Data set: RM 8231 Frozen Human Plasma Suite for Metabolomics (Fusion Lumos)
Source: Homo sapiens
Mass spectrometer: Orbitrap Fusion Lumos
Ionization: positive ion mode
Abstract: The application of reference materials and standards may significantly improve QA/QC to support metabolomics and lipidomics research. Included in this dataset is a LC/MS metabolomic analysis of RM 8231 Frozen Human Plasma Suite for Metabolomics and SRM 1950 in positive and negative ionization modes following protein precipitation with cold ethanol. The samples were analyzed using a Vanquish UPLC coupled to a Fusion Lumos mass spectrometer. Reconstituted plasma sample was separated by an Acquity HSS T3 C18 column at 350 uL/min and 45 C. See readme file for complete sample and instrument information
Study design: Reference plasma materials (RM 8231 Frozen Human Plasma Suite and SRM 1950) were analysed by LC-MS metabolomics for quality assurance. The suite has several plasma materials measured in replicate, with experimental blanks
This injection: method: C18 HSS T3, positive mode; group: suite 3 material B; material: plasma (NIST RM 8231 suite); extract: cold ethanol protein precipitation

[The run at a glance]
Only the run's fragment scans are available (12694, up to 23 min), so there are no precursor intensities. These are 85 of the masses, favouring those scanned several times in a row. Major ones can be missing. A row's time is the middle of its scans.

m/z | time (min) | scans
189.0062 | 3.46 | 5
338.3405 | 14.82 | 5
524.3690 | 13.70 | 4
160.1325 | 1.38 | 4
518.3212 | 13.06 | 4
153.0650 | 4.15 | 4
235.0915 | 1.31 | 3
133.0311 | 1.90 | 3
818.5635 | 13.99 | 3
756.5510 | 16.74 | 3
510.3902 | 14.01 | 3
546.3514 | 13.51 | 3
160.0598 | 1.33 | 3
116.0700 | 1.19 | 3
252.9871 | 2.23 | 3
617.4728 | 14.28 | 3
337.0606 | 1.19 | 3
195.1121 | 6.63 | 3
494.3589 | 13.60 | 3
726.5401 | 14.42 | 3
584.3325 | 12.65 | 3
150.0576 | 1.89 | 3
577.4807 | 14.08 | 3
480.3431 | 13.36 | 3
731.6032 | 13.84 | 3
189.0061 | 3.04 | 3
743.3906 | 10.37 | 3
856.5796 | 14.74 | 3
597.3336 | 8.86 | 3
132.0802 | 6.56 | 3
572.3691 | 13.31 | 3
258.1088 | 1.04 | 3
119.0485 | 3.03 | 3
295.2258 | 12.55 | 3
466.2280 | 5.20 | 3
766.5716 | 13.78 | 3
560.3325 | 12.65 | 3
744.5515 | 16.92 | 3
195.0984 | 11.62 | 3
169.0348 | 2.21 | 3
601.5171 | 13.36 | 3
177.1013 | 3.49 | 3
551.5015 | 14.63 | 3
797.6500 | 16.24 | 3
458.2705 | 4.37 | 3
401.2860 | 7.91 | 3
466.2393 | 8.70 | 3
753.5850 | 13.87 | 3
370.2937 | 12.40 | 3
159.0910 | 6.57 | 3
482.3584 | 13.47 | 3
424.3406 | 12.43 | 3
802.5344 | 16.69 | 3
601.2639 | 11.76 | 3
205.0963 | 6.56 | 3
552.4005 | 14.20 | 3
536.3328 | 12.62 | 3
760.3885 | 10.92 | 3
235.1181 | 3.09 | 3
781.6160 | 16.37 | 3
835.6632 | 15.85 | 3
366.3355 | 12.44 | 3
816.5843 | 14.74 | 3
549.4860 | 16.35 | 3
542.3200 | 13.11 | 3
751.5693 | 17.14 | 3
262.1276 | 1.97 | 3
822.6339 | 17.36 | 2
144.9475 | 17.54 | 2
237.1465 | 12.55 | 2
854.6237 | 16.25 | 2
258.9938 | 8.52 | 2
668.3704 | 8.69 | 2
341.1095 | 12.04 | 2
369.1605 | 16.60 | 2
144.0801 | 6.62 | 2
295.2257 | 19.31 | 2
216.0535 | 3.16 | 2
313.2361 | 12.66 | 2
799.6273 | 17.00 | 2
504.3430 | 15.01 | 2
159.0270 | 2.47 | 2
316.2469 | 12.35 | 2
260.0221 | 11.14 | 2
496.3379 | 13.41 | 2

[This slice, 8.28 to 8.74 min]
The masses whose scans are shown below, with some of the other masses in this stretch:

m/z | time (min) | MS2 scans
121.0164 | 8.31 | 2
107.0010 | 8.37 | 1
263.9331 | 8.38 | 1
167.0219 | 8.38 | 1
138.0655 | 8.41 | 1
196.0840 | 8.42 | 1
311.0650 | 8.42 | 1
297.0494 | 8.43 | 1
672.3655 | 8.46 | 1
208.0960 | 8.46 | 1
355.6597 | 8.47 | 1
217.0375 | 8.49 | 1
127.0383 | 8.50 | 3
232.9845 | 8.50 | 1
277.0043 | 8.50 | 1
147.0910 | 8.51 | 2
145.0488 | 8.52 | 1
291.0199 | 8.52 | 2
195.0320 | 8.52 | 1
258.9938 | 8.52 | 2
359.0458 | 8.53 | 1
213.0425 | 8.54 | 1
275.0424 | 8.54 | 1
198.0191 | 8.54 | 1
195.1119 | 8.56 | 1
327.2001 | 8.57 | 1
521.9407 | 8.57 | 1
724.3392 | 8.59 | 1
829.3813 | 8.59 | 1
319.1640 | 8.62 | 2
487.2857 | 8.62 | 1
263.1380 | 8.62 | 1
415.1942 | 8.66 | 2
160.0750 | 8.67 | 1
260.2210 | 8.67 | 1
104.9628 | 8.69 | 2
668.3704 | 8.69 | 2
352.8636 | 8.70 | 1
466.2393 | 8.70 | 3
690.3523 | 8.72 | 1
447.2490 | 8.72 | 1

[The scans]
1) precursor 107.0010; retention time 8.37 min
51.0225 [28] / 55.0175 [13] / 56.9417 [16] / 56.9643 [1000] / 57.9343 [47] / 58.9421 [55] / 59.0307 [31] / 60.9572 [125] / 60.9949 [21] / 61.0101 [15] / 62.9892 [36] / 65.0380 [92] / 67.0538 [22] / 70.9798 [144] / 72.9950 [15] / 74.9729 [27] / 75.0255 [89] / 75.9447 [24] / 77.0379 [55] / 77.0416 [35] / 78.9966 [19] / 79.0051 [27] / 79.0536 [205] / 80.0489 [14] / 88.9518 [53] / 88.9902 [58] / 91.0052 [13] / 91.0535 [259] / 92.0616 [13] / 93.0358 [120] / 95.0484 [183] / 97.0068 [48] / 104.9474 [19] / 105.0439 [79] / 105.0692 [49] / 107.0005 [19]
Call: Precursor loses 2 H2O to 70.9798. No formula scored well. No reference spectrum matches.

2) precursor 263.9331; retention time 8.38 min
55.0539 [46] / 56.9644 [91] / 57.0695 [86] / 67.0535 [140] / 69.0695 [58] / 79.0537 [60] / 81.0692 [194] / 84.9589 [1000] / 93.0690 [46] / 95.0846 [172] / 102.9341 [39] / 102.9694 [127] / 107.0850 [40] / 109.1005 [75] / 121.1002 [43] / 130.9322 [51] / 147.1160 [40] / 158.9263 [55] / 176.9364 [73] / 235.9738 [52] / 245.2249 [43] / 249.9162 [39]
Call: By mass alone: 57.0695 C4H9+. No formula scored well. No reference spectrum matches.

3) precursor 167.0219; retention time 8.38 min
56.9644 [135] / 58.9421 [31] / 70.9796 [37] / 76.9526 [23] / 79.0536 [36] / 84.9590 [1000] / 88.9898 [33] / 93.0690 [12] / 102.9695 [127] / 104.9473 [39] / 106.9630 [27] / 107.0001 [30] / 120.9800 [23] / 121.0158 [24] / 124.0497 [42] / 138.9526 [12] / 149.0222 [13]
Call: Reads as inorganic or metal-containing ion.

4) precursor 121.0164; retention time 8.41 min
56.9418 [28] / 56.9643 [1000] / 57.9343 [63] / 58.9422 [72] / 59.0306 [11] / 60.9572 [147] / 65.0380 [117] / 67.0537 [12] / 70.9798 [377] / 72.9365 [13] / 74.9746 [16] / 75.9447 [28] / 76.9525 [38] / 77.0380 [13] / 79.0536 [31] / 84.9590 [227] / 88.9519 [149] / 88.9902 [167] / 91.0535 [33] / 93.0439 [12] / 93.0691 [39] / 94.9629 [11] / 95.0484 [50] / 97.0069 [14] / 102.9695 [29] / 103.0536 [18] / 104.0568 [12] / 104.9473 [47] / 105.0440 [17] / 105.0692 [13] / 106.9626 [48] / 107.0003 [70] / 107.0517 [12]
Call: Likely calcium adduct ion: CaC2H9O3+.

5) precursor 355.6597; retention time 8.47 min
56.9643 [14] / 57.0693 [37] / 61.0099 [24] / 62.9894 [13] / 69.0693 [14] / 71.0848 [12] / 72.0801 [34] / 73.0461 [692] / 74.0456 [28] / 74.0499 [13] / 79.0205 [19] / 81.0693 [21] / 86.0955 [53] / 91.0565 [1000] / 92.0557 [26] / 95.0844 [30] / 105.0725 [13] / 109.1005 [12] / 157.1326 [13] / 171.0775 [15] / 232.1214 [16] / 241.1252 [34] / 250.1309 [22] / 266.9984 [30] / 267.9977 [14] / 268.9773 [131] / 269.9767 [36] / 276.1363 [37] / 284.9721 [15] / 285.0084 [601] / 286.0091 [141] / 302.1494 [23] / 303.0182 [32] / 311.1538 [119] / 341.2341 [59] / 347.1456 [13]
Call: Reads as siloxane background ion.

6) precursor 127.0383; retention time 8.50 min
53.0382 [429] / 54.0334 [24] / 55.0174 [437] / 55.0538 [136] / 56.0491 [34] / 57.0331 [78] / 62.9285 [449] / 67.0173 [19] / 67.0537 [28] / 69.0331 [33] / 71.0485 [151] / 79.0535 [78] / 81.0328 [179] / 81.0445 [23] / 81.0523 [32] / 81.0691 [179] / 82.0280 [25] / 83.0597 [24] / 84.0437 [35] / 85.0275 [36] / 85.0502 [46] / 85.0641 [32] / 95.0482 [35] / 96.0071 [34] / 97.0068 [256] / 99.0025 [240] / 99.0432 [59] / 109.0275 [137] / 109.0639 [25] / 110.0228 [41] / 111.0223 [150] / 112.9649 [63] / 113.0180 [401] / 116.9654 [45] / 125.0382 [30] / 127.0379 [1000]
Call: Composition C6H7O3+; not identified further.

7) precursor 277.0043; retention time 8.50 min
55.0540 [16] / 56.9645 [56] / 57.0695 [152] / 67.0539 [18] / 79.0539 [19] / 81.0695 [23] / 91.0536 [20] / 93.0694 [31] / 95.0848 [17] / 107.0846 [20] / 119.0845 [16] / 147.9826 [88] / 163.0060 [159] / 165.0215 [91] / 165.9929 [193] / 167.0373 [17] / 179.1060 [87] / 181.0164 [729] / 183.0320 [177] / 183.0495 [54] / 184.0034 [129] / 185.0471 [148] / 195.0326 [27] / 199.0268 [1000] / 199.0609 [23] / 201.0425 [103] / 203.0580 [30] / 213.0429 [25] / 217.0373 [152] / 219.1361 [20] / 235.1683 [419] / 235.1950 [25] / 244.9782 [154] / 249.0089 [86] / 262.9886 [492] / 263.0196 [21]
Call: Precursor loses CH4O to 244.9782. By mass alone: 57.0695 C4H9+. No formula scored well. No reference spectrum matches.

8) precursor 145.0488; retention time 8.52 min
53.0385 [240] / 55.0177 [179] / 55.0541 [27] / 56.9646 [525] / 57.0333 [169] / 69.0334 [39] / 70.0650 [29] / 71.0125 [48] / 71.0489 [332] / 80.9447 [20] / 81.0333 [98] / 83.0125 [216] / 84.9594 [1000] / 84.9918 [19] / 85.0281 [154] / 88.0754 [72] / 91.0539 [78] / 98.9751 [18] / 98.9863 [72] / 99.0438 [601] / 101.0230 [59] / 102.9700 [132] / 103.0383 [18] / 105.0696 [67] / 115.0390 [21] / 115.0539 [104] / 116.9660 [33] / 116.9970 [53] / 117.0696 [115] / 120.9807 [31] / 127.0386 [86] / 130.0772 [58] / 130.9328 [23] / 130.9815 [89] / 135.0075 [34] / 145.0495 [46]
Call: Composition C6H9O4+; not identified further.
Annotated peaks: 53.0385 = C4H5+; 55.0177 = C3H3O+; 57.0333 = C3H5O+; 71.0125 = C3H3O2+; 71.0489 = C4H7O+; 81.0333 = C5H5O+; 83.0125 = C4H3O2+; 85.0281 = C4H5O2+; 99.0438 = C5H7O2+; 101.0230 = C4H5O3+; 127.0386 = C6H7O3+; 145.0495 = C6H9O4+ precursor

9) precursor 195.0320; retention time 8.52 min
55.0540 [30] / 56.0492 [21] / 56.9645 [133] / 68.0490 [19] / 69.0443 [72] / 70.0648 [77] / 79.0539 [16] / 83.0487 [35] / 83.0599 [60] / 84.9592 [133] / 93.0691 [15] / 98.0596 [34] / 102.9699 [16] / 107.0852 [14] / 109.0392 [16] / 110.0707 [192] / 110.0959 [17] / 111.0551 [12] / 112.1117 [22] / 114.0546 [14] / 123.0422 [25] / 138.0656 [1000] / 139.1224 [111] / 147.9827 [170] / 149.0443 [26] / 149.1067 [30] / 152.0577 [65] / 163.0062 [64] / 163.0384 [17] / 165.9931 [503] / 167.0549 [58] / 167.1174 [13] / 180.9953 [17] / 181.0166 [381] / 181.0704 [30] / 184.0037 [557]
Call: By mass alone: 83.0599 C4H7N2+, 69.0443 C3H5N2+. No formula scored well. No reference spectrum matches.

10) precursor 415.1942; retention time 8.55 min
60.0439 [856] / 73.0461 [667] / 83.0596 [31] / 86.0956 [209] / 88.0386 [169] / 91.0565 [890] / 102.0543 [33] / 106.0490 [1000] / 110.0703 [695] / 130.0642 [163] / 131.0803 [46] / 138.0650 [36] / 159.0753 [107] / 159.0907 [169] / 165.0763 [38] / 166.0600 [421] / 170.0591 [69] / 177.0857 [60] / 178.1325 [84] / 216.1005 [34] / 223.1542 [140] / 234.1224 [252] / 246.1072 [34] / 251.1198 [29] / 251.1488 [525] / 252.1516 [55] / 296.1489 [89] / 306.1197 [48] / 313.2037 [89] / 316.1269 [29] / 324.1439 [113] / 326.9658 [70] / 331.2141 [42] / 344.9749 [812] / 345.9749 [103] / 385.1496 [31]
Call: By mass alone: 159.0907 C10H11N2+, 159.0753 C6H11N2O3+, 130.0642 C9H8N+, 110.0703 C5H8N3+, 106.0490 C3H8NO3+, 88.0386 C3H6NO2+, 86.0956 C5H12N+, 60.0439 C2H6NO+. Commonly read as 159.0907 (tryptophan immonium), 130.0642 (indole methylene), 110.0703 (histidine immonium), though other structures fit. No formula scored well. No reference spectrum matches.

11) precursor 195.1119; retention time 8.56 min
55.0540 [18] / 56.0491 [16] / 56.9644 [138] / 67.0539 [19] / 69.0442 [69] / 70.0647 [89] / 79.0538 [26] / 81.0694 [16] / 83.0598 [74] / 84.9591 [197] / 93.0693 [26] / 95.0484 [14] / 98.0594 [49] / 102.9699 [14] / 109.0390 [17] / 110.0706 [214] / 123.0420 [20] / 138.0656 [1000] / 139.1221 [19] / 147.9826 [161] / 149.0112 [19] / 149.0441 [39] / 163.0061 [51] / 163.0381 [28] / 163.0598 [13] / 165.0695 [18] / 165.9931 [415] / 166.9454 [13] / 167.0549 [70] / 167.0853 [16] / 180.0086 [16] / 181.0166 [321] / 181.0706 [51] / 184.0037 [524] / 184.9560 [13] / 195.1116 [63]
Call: Tentative composition C10H15N2O2+. The call may need more than this one scan. Some main peaks are unassigned, so the spectrum may be mixed.

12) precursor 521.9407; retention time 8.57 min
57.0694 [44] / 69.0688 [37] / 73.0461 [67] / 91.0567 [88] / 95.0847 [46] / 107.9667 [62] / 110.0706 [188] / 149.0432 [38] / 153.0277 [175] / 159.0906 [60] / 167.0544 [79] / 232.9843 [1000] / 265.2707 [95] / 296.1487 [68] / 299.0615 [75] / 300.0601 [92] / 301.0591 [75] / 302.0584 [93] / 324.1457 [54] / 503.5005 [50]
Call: By mass alone: 159.0906 C10H11N2+, 110.0706 C5H8N3+. Commonly read as 110.0706 (histidine immonium), though other structures fit. No formula scored well. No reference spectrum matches.

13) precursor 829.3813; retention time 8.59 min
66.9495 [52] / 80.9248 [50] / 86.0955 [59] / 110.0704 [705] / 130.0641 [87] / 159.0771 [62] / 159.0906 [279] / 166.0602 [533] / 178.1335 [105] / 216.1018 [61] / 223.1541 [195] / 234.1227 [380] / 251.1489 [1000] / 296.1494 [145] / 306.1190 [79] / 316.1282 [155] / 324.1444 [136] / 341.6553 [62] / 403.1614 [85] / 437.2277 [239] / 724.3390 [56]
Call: By mass alone: 159.0906 C10H11N2+, 130.0641 C9H8N+, 110.0704 C5H8N3+, 86.0955 C5H12N+. Commonly read as 159.0906 (tryptophan immonium), 110.0704 (histidine immonium), though other structures fit. No formula scored well. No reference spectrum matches.

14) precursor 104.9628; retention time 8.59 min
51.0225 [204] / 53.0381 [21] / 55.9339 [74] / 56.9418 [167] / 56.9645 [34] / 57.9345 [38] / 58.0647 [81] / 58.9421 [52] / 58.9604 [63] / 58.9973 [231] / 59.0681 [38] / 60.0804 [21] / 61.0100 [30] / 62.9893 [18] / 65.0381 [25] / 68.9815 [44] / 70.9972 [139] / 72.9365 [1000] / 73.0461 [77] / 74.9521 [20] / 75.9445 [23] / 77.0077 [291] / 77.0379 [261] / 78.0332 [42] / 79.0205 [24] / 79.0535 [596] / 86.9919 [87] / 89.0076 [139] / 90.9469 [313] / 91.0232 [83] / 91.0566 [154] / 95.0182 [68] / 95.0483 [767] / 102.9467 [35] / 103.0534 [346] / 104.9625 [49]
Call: Precursor loses CH4O to 72.9365. No formula scored well. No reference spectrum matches.

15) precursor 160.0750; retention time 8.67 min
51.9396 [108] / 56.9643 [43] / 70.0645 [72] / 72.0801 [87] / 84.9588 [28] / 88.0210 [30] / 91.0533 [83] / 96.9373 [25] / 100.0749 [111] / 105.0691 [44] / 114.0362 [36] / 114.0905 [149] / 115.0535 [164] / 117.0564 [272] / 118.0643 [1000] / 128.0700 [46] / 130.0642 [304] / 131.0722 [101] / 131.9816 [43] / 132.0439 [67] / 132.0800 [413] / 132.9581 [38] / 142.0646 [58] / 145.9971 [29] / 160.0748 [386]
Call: [M+H]+ of C10H9NO; probably Indole-3-acetaldehyde, O=CCc1c[nH]c2ccccc12 or a near isomer. Class: Indoles and derivatives.
Chance of each structure for C10H9NO [M+H]+: 0.24 Indole-3-acetaldehyde, O=CCc1c[nH]c2ccccc12; 0.76 other
Annotated peaks: 91.0533 = C7H7+; 105.0691 = C8H9+; 115.0535 = C9H7+; 117.0564 = C8H7N+•; 118.0643 = C8H8N+; 130.0642 = C9H8N+; 131.0722 = C9H9N+•; 132.0439 = C8H6NO+; 132.0800 = C9H10N+; 142.0646 = C10H8N+; 160.0748 = C10H10NO+ precursor

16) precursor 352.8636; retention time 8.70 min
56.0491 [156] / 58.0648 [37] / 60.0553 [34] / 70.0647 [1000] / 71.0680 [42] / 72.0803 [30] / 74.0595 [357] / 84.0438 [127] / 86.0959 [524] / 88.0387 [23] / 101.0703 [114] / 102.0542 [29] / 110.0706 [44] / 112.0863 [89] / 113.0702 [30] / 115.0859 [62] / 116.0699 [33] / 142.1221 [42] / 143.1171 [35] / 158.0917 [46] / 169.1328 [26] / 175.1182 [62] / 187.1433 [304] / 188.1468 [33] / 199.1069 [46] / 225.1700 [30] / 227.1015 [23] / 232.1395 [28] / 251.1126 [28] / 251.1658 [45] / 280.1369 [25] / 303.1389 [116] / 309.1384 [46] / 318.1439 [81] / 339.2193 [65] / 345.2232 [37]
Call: By mass alone: 115.0859 C5H11N2O+, 112.0863 C5H10N3+, 101.0703 C4H9N2O+, 86.0959 C5H12N+, 84.0438 C4H6NO+, 74.0595 C3H8NO+, 70.0647 C4H8N+, 56.0491 C3H6N+. Commonly read as 86.0959 (leucine or isoleucine immonium), 70.0647 (proline immonium), though other structures fit. No formula scored well. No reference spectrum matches.

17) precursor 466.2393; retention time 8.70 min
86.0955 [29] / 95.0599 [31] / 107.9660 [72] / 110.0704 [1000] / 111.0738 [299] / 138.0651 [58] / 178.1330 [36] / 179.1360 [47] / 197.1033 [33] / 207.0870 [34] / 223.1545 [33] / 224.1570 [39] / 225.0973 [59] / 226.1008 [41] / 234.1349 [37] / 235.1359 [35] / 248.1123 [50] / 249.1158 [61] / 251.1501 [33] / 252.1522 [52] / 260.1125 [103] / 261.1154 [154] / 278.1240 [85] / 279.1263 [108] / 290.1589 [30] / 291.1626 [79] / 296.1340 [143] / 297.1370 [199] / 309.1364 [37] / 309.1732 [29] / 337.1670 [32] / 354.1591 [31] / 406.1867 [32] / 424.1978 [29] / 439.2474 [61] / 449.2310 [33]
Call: Likely formula C20H31N7O6 ([M+H]+, ion C20H32N7O6+). A better scan would help confirm this.
Annotated peaks: 110.0704 = C5H8N3+; 138.0651 = C6H8N3O+; 225.0973 = C9H13N4O3+; 248.1123 = C11H14N5O2+; 260.1125 = C12H14N5O2+; 261.1154 = C7H15N7O4+•; 296.1340 = C12H18N5O4+

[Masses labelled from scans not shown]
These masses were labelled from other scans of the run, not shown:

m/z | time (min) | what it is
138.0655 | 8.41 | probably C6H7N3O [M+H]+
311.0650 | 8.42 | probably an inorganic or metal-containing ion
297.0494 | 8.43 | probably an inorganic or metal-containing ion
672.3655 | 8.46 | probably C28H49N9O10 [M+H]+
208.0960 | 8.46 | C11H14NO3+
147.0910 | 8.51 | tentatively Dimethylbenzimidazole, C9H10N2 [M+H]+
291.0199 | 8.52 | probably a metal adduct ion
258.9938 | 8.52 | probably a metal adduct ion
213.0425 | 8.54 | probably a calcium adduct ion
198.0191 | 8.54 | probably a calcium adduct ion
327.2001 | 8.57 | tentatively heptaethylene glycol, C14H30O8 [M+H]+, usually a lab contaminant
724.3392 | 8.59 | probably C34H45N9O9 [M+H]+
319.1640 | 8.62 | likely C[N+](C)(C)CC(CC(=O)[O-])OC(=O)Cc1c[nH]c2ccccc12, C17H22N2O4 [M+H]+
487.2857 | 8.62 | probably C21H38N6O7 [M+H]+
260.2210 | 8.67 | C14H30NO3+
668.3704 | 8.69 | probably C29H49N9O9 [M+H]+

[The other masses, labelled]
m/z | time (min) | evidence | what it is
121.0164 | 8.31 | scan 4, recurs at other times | probably a calcium adduct ion (perhaps background, or a peak's tail)
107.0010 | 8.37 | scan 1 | unknown
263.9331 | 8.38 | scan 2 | unknown
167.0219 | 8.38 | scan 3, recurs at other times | probably an inorganic or metal-containing ion (perhaps background, or a peak's tail)
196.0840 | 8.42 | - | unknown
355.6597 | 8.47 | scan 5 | probably a siloxane background ion
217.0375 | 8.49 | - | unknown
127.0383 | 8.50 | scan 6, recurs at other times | probably C6H7O3+ (perhaps background, or a peak's tail)
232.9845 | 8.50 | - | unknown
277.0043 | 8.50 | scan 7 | unknown
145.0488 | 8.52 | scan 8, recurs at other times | C6H9O4+ (perhaps background, or a peak's tail)
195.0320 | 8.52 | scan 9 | unknown
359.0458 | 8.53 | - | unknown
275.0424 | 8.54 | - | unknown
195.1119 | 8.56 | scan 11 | tentatively C10H15N2O2+ (the spectrum may be mixed)
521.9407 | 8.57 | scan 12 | unknown
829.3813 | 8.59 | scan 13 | unknown
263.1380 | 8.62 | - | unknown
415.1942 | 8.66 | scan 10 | unknown
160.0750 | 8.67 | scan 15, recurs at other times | likely Indole-3-acetaldehyde or an isomer, C10H9NO [M+H]+ (perhaps background, or a peak's tail)
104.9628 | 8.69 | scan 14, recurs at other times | unknown (perhaps background, or a peak's tail)
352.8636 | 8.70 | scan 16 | unknown
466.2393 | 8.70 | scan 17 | probably C20H31N7O6 [M+H]+
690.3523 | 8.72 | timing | probably [M+Na]+ of the molecule that gives 668.3704 (C29H49N9O9)
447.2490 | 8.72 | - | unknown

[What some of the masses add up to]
- At 8.69 min, 2 masses probably come from one molecule, C29H49N9O9: 668.3704 [M+H]+ and 690.3523 [M+Na]+.